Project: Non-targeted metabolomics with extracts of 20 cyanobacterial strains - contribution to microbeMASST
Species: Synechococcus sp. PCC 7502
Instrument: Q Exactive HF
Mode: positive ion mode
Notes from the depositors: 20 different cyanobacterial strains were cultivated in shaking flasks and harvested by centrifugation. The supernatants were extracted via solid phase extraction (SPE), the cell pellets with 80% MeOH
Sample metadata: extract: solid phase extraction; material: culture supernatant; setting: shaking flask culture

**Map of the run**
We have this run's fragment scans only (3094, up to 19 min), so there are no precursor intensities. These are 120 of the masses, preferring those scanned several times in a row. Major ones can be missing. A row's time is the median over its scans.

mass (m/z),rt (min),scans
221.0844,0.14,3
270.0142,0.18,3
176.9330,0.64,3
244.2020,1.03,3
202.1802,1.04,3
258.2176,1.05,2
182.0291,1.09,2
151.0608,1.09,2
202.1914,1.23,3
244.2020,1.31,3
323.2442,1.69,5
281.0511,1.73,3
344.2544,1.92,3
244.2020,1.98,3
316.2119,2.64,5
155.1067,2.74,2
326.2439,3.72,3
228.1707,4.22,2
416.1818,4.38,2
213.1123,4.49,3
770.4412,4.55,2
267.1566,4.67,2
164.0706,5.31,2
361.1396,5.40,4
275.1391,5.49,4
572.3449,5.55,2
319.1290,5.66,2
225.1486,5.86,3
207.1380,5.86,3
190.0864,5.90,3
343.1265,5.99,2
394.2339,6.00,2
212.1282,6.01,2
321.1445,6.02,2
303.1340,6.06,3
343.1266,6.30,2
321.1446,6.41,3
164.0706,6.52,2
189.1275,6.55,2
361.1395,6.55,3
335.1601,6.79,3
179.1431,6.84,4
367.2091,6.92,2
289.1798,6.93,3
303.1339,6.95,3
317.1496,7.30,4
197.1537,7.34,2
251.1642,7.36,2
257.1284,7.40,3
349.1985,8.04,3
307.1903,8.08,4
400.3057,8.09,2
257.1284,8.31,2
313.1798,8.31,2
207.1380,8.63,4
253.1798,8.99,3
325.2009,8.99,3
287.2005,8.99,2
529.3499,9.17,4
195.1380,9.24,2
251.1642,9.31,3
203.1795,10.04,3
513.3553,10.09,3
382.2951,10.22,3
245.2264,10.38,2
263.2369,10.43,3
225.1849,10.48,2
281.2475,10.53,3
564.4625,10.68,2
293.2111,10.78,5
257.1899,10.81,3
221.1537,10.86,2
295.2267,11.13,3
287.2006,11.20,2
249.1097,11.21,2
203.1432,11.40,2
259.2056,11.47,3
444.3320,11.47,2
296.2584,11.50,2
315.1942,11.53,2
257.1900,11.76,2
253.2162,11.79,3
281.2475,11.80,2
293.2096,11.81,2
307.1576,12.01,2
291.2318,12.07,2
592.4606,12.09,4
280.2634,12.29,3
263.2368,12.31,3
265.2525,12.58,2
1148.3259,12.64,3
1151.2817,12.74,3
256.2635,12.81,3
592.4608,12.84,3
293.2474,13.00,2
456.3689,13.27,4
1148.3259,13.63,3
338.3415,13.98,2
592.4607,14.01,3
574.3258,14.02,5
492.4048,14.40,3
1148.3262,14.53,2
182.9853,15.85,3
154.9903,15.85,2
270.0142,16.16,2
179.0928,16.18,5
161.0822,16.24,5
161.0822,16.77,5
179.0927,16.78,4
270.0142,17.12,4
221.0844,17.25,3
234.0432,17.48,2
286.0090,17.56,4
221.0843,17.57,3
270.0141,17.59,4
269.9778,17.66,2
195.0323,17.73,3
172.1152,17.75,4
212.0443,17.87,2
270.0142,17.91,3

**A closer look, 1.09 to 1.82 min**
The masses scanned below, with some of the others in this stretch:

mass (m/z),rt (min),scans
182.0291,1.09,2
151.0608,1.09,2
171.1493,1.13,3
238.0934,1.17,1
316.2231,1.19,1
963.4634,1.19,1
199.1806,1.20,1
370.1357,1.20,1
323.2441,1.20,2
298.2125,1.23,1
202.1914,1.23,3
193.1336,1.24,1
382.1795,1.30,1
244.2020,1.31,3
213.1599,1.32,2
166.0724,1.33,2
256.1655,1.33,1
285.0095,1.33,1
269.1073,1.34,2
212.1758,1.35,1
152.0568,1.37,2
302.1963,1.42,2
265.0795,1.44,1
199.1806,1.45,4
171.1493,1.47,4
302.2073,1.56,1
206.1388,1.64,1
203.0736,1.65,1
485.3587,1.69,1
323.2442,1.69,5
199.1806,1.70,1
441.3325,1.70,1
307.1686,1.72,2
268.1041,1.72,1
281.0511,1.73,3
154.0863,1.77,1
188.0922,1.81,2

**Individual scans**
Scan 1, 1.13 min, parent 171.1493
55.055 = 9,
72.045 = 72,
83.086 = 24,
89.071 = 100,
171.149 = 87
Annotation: Likely formula C9H18N2O ([M+H]+, ion C9H19N2O+). (p = 0.90).
Structure candidates for C9H18N2O [M+H]+, most likely first: 3-Cyclohexyl-1,1-dimethylurea, CN(C)C(=O)NC1CCCCC1, p=0.28; other, p=0.72
Peaks: 55.055 C4H7+; 72.045 C3H6NO+ (C6H13N lost); 83.086 C6H11+ (C3H8N2O lost); 89.071 C3H9N2O+ (C6H10 lost); 171.149 C9H19N2O+ precursor

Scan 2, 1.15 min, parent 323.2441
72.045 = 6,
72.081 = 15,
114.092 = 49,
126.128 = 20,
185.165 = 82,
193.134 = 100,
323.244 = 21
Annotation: Likely formula C17H30N4O2 ([M+H]+, ion C17H31N4O2+). (p = 0.87).
Peaks: 72.045 C3H6NO+; 72.081 C4H10N+; 114.092 C6H12NO+; 126.128 C8H16N+; 185.165 C10H21N2O+; 193.134 C11H17N2O+; 323.244 C17H31N4O2+ precursor

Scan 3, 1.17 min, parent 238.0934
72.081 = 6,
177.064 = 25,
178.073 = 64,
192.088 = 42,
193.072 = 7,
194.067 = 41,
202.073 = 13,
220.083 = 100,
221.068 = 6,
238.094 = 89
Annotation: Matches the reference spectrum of Biopterin. Formula C9H11N5O3, ion [M+H]+, structure CC(O)C(O)c1cnc2[nH]c(N)nc(=O)c2n1.
Peaks: 178.073 C7H8N5O+ (C2H4O2 lost); 192.088 C8H10N5O+ (CH2O2 lost); 193.072 C8H9N4O2+ (CH3NO lost); 194.067 C7H8N5O2+ (C2H4O lost); 202.073 C9H8N5O+ (2 H2O lost); 220.083 C9H10N5O2+ (H2O lost); 221.068 C9H9N4O3+ (NH3 lost); 238.094 C9H12N5O3+ precursor

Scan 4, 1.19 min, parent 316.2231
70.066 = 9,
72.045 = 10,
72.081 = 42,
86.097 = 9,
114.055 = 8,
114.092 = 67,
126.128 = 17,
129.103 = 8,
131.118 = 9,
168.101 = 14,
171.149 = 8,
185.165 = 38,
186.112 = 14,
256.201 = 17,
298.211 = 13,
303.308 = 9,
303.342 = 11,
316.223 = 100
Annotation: Tentative composition C15H30N3O4+. (p = 0.70).
Peaks: 70.066 C4H8N+; 72.045 C3H6NO+; 72.081 C4H10N+; 86.097 C5H12N+; 114.055 C5H8NO2+; 114.092 C6H12NO+; 126.128 C8H16N+; 129.103 C6H13N2O+; 131.118 C6H15N2O+; 168.101 C9H14NO2+; 185.165 C10H21N2O+; 186.112 C9H16NO3+; 316.223 C15H30N3O4+ precursor

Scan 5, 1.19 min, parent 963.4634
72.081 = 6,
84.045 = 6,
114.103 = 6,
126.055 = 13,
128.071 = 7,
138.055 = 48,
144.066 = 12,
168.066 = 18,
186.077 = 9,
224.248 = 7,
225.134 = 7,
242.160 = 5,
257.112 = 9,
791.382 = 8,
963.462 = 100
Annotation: By mass alone: 168.066 C8H10NO3+, 144.066 C6H10NO3+, 138.055 C7H8NO2+, 128.071 C6H10NO2+, 126.055 C6H8NO2+, 114.103 C5H12N3+, 84.045 C4H6NO+, 72.081 C4H10N+. Formula: undetermined. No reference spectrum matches.

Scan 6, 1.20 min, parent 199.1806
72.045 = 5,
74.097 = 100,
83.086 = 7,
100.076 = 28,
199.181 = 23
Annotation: Likely formula C11H22N2O ([M+H]+, ion C11H23N2O+). (p = 0.96).
Structure candidates for C11H22N2O [M+H]+, most likely first: 3-cyclohexyl-1,1-diethylurea, CCN(CC)C(=O)NC1CCCCC1, p=0.20; other, p=0.80
Peaks: 72.045 C3H6NO+; 74.097 C4H12N+; 83.086 C6H11+; 100.076 C5H10NO+ (C6H13N lost); 199.181 C11H23N2O+ precursor

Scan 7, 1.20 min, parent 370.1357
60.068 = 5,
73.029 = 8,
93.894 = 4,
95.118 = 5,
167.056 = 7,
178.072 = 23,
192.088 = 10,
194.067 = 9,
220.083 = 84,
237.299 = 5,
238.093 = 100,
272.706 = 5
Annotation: Likely formula C14H19N5O7 ([M+H]+, ion C14H20N5O7+). (p = 0.99).
Peaks: 73.029 C3H5O2+; 167.056 C5H11O6+; 194.067 C6H12NO6+

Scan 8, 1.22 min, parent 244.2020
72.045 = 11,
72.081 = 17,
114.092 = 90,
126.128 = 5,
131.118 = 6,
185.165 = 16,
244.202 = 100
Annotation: The ion is C12H26N3O2+. (p = 1.00).
Peaks: 72.045 C3H6NO+; 72.081 C4H10N+; 114.092 C6H12NO+; 126.128 C8H16N+; 131.118 C6H15N2O+; 185.165 C10H21N2O+ (C2H5NO lost); 244.202 C12H26N3O2+ precursor

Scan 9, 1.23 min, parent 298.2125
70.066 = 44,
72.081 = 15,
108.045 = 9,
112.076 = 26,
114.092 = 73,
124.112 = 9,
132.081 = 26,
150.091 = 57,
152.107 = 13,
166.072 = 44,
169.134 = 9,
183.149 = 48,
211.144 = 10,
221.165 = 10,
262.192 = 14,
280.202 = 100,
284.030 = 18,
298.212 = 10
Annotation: Likely formula C15H27N3O3 ([M+H]+, ion C15H28N3O3+). (p = 0.80).
Peaks: 70.066 C4H8N+; 72.081 C4H10N+; 108.045 C6H6NO+; 112.076 C6H10NO+; 114.092 C6H12NO+; 124.112 C8H14N+; 132.081 C9H10N+; 150.091 C9H12NO+; 152.107 C9H14NO+; 169.134 C9H17N2O+; 183.149 C10H19N2O+; 211.144 C11H19N2O2+ (C4H9NO lost); 221.165 C13H21N2O+ (C2H7NO2 lost); 262.192 C15H24N3O+ (2 H2O lost); 298.212 C15H28N3O3+ precursor

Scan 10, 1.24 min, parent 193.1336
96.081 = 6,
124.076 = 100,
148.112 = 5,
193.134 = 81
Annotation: Likely formula C11H16N2O ([M+H]+, ion C11H17N2O+). (p = 0.95).
Peaks: 96.081 C6H10N+ (C5H7NO lost); 124.076 C7H10NO+ (C4H7N lost); 148.112 C10H14N+ (CH3NO lost); 193.134 C11H17N2O+ precursor

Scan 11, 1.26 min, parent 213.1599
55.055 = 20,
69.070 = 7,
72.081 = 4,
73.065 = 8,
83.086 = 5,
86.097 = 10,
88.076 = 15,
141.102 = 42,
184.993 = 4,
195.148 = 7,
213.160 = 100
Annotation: The ion is C11H21N2O2+. (p = 0.98).
Peaks: 55.055 C4H7+; 69.070 C5H9+; 72.081 C4H10N+; 73.065 C4H9O+; 83.086 C6H11+; 86.097 C5H12N+; 88.076 C4H10NO+; 141.102 C7H13N2O+ (C4H8O lost); 213.160 C11H21N2O2+ precursor

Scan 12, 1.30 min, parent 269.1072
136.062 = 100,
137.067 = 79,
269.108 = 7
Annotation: The ion is C10H14N5O4+. What was isolated is the M+1 isotope of that ion. (p = 0.95)

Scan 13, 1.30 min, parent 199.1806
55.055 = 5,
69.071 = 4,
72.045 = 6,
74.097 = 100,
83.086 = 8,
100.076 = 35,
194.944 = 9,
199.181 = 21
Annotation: Likely formula C11H22N2O ([M+H]+, ion C11H23N2O+). (p = 0.95).
Structure candidates for C11H22N2O [M+H]+, most likely first: 3-cyclohexyl-1,1-diethylurea, CCN(CC)C(=O)NC1CCCCC1, p=0.20; other, p=0.80
Peaks: 55.055 C4H7+; 69.071 C5H9+; 72.045 C3H6NO+; 74.097 C4H12N+; 83.086 C6H11+; 100.076 C5H10NO+ (C6H13N lost); 199.181 C11H23N2O+ precursor

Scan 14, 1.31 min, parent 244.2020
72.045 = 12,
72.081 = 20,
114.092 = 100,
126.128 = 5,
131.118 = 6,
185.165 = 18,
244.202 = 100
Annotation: The ion is C12H26N3O2+. (p = 1.00). Likely class: Carboxylic acids and derivatives.
Peaks: 72.045 C3H6NO+; 72.081 C4H10N+; 114.092 C6H12NO+; 126.128 C8H16N+; 131.118 C6H15N2O+; 185.165 C10H21N2O+ (C2H5NO lost); 244.202 C12H26N3O2+ precursor

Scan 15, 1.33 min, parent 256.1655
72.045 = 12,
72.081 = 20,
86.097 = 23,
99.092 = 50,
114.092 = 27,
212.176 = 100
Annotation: Likely formula C12H21N3O3 ([M+H]+, ion C12H22N3O3+). (p = 0.79).
Peaks: 72.045 C3H6NO+; 72.081 C4H10N+; 86.097 C5H12N+; 99.092 C5H11N2+; 114.092 C6H12NO+; 212.176 C11H22N3O+ (CO2 lost)

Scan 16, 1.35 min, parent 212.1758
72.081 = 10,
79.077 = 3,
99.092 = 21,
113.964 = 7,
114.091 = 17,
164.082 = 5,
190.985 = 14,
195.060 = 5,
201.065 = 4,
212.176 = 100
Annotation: The ion is C11H22N3O+. This ion alone may not settle the call. (p = 0.97).
Peaks: 72.081 C4H10N+; 99.092 C5H11N2+; 114.091 C6H12NO+ (C5H10N2 lost); 212.176 C11H22N3O+ precursor

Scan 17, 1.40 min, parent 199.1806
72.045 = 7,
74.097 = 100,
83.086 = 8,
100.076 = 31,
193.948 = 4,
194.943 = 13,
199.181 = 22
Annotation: Likely formula C11H22N2O ([M+H]+, ion C11H23N2O+). (p = 0.95).
Structure candidates for C11H22N2O [M+H]+, most likely first: 3-cyclohexyl-1,1-diethylurea, CCN(CC)C(=O)NC1CCCCC1, p=0.20; other, p=0.80
Peaks: 72.045 C3H6NO+; 74.097 C4H12N+; 83.086 C6H11+; 100.076 C5H10NO+ (C6H13N lost); 199.181 C11H23N2O+ precursor

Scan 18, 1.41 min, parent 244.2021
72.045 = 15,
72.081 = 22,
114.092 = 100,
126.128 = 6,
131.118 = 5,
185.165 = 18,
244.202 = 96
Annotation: The ion is C12H26N3O2+. (p = 1.00). Likely class: Carboxylic acids and derivatives.
Peaks: 72.045 C3H6NO+; 72.081 C4H10N+; 114.092 C6H12NO+; 126.128 C8H16N+; 131.118 C6H15N2O+; 185.165 C10H21N2O+ (C2H5NO lost); 244.202 C12H26N3O2+ precursor

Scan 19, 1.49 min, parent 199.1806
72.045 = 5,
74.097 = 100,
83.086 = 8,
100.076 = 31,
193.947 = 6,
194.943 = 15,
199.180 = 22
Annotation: Likely formula C11H22N2O ([M+H]+, ion C11H23N2O+). (p = 0.95).
Structure candidates for C11H22N2O [M+H]+, most likely first: 3-cyclohexyl-1,1-diethylurea, CCN(CC)C(=O)NC1CCCCC1, p=0.20; other, p=0.80
Peaks: 72.045 C3H6NO+; 74.097 C4H12N+; 83.086 C6H11+; 100.076 C5H10NO+ (C6H13N lost); 199.180 C11H23N2O+ precursor

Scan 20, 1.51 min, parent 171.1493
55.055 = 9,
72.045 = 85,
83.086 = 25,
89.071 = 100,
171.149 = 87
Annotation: Likely formula C9H18N2O ([M+H]+, ion C9H19N2O+). (p = 0.90).
Structure candidates for C9H18N2O [M+H]+, most likely first: 3-Cyclohexyl-1,1-dimethylurea, CN(C)C(=O)NC1CCCCC1, p=0.28; other, p=0.72
Peaks: 55.055 C4H7+; 72.045 C3H6NO+ (C6H13N lost); 83.086 C6H11+ (C3H8N2O lost); 89.071 C3H9N2O+ (C6H10 lost); 171.149 C9H19N2O+ precursor

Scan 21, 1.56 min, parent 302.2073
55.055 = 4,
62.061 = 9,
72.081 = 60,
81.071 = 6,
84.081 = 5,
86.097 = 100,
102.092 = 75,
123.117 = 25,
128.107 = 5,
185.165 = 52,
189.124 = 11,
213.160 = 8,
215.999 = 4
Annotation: Likely formula C14H27N3O4 ([M+H]+, ion C14H28N3O4+). (p = 0.99).
Peaks: 55.055 C4H7+; 62.061 C2H8NO+; 72.081 C4H10N+; 81.071 C6H9+; 84.081 C5H10N+; 86.097 C5H12N+; 102.092 C5H12NO+; 123.117 C9H15+; 128.107 C7H14NO+; 185.165 C10H21N2O+; 189.124 C8H17N2O3+; 213.160 C11H21N2O2+ (C3H7NO2 lost)

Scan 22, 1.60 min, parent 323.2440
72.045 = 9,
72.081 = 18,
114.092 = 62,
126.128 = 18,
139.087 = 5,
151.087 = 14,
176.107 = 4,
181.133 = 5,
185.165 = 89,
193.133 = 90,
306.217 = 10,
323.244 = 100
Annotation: Likely formula C17H30N4O2 ([M+H]+, ion C17H31N4O2+). (p = 0.87).
Peaks: 72.045 C3H6NO+; 72.081 C4H10N+; 114.092 C6H12NO+; 126.128 C8H16N+; 139.087 C7H11N2O+; 151.087 C8H11N2O+; 176.107 C11H14NO+; 181.133 C10H17N2O+; 185.165 C10H21N2O+; 193.133 C11H17N2O+; 323.244 C17H31N4O2+ precursor

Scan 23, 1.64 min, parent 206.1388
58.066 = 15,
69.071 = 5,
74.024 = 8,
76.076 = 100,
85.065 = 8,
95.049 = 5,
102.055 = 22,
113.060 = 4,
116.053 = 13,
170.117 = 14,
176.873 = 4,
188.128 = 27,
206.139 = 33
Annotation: Dexpanthenol, C9H19NO4, [M+H]+, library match (level 2). SMILES C(CO)CNC(=O)C(O)C(C)(C)CO.
Peaks: 58.066 C3H8N+; 69.071 C5H9+; 74.024 C2H4NO2+; 76.076 C3H10NO+; 85.065 C5H9O+; 95.049 C6H7O+; 102.055 C4H8NO2+ (*C(=O)NCCCO); 113.060 C6H9O2+; 170.117 C9H16NO2+ (2 H2O lost); 188.128 C9H18NO3+ (H2O lost); 206.139 C9H20NO4+ precursor

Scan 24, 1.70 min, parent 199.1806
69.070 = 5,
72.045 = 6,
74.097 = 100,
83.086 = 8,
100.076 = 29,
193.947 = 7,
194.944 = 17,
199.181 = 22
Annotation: Likely formula C11H22N2O ([M+H]+, ion C11H23N2O+). (p = 0.94).
Structure candidates for C11H22N2O [M+H]+, most likely first: 3-cyclohexyl-1,1-diethylurea, CCN(CC)C(=O)NC1CCCCC1, p=0.20; other, p=0.80
Peaks: 69.070 C5H9+; 72.045 C3H6NO+; 74.097 C4H12N+; 83.086 C6H11+; 100.076 C5H10NO+ (C6H13N lost); 199.181 C11H23N2O+ precursor

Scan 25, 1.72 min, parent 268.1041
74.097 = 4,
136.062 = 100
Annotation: The ion is C10H14N5O4+. (p = 0.92).
Structure candidates for C10H13N5O4 [M+H]+, most likely first: 2-(hydroxymethyl)-5-(2-imino-1H-purin-9-yl)oxolane-3,4-diol, N=c1nc2c(c[nH]1)ncn2C1OC(CO)C(O)C1O, p=0.18; Adenosine, Nc1ncnc2c1ncn2C1OC(CO)C(O)C1O, p=0.07; Nc1nncc2c1ncn2C1OC(CO)C(O)C1O, p=0.05; other, p=0.70
Peaks: 136.062 C5H6N5+

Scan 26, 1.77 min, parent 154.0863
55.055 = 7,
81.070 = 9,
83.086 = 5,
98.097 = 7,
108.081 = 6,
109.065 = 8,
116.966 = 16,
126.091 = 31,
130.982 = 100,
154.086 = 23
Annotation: The ion is C8H12NO2+. Much of the strong signal is not assigned to this ion.

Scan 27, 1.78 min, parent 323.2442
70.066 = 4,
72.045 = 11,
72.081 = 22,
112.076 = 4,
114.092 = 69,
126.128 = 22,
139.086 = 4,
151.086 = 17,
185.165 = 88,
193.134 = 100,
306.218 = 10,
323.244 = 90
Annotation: Likely formula C17H30N4O2 ([M+H]+, ion C17H31N4O2+). (p = 0.87).
Peaks: 70.066 C4H8N+; 72.045 C3H6NO+; 72.081 C4H10N+; 112.076 C6H10NO+; 114.092 C6H12NO+; 126.128 C8H16N+; 139.086 C7H11N2O+; 151.086 C8H11N2O+; 185.165 C10H21N2O+; 193.134 C11H17N2O+; 306.218 C17H28N3O2+ (NH3 lost); 323.244 C17H31N4O2+ precursor

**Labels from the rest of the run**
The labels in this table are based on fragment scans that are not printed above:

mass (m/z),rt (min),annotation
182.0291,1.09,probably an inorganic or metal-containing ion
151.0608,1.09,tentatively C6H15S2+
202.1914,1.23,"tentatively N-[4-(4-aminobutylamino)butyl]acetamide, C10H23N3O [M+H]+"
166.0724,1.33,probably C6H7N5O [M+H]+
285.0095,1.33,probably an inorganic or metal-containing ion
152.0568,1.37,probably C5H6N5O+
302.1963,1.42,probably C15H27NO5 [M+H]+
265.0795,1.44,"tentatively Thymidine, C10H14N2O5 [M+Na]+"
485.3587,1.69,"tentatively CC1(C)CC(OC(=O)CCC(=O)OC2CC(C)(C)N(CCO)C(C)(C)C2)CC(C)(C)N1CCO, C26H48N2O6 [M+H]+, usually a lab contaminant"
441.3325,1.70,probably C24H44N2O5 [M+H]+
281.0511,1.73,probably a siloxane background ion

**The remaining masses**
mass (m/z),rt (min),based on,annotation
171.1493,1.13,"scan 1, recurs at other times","probably C9H18N2O [M+H]+ (perhaps background, or a peak's tail)"
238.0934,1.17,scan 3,"putatively Biopterin, C9H11N5O3 [M+H]+"
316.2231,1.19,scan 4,tentatively C15H30N3O4+
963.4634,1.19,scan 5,not assigned
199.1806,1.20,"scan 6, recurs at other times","probably C11H22N2O [M+H]+ (perhaps background, or a peak's tail)"
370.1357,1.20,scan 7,probably C14H19N5O7 [M+H]+
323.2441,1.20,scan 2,probably C17H30N4O2 [M+H]+
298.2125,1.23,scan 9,probably C15H27N3O3 [M+H]+
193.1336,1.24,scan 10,probably C11H16N2O [M+H]+
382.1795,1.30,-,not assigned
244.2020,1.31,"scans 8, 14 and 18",C12H26N3O2+
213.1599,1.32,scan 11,C11H21N2O2+
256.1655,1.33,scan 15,probably C12H21N3O3 [M+H]+
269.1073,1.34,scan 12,perhaps an isotope peak of C10H14N5O4+
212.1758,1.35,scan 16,probably C11H22N3O+
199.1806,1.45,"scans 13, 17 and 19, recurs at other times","probably C11H22N2O [M+H]+ (perhaps background, or a peak's tail)"
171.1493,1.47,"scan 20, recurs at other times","probably C9H18N2O [M+H]+ (perhaps background, or a peak's tail)"
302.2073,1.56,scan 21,probably C14H27N3O4 [M+H]+
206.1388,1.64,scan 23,"putatively Dexpanthenol, C9H19NO4 [M+H]+"
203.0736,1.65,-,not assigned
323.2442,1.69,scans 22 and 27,probably C17H30N4O2 [M+H]+
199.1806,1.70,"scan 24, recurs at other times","probably C11H22N2O [M+H]+ (perhaps background, or a peak's tail)"
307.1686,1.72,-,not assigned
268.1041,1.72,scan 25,C10H14N5O4+
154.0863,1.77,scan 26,probably C8H12NO2+ (the spectrum may be mixed)
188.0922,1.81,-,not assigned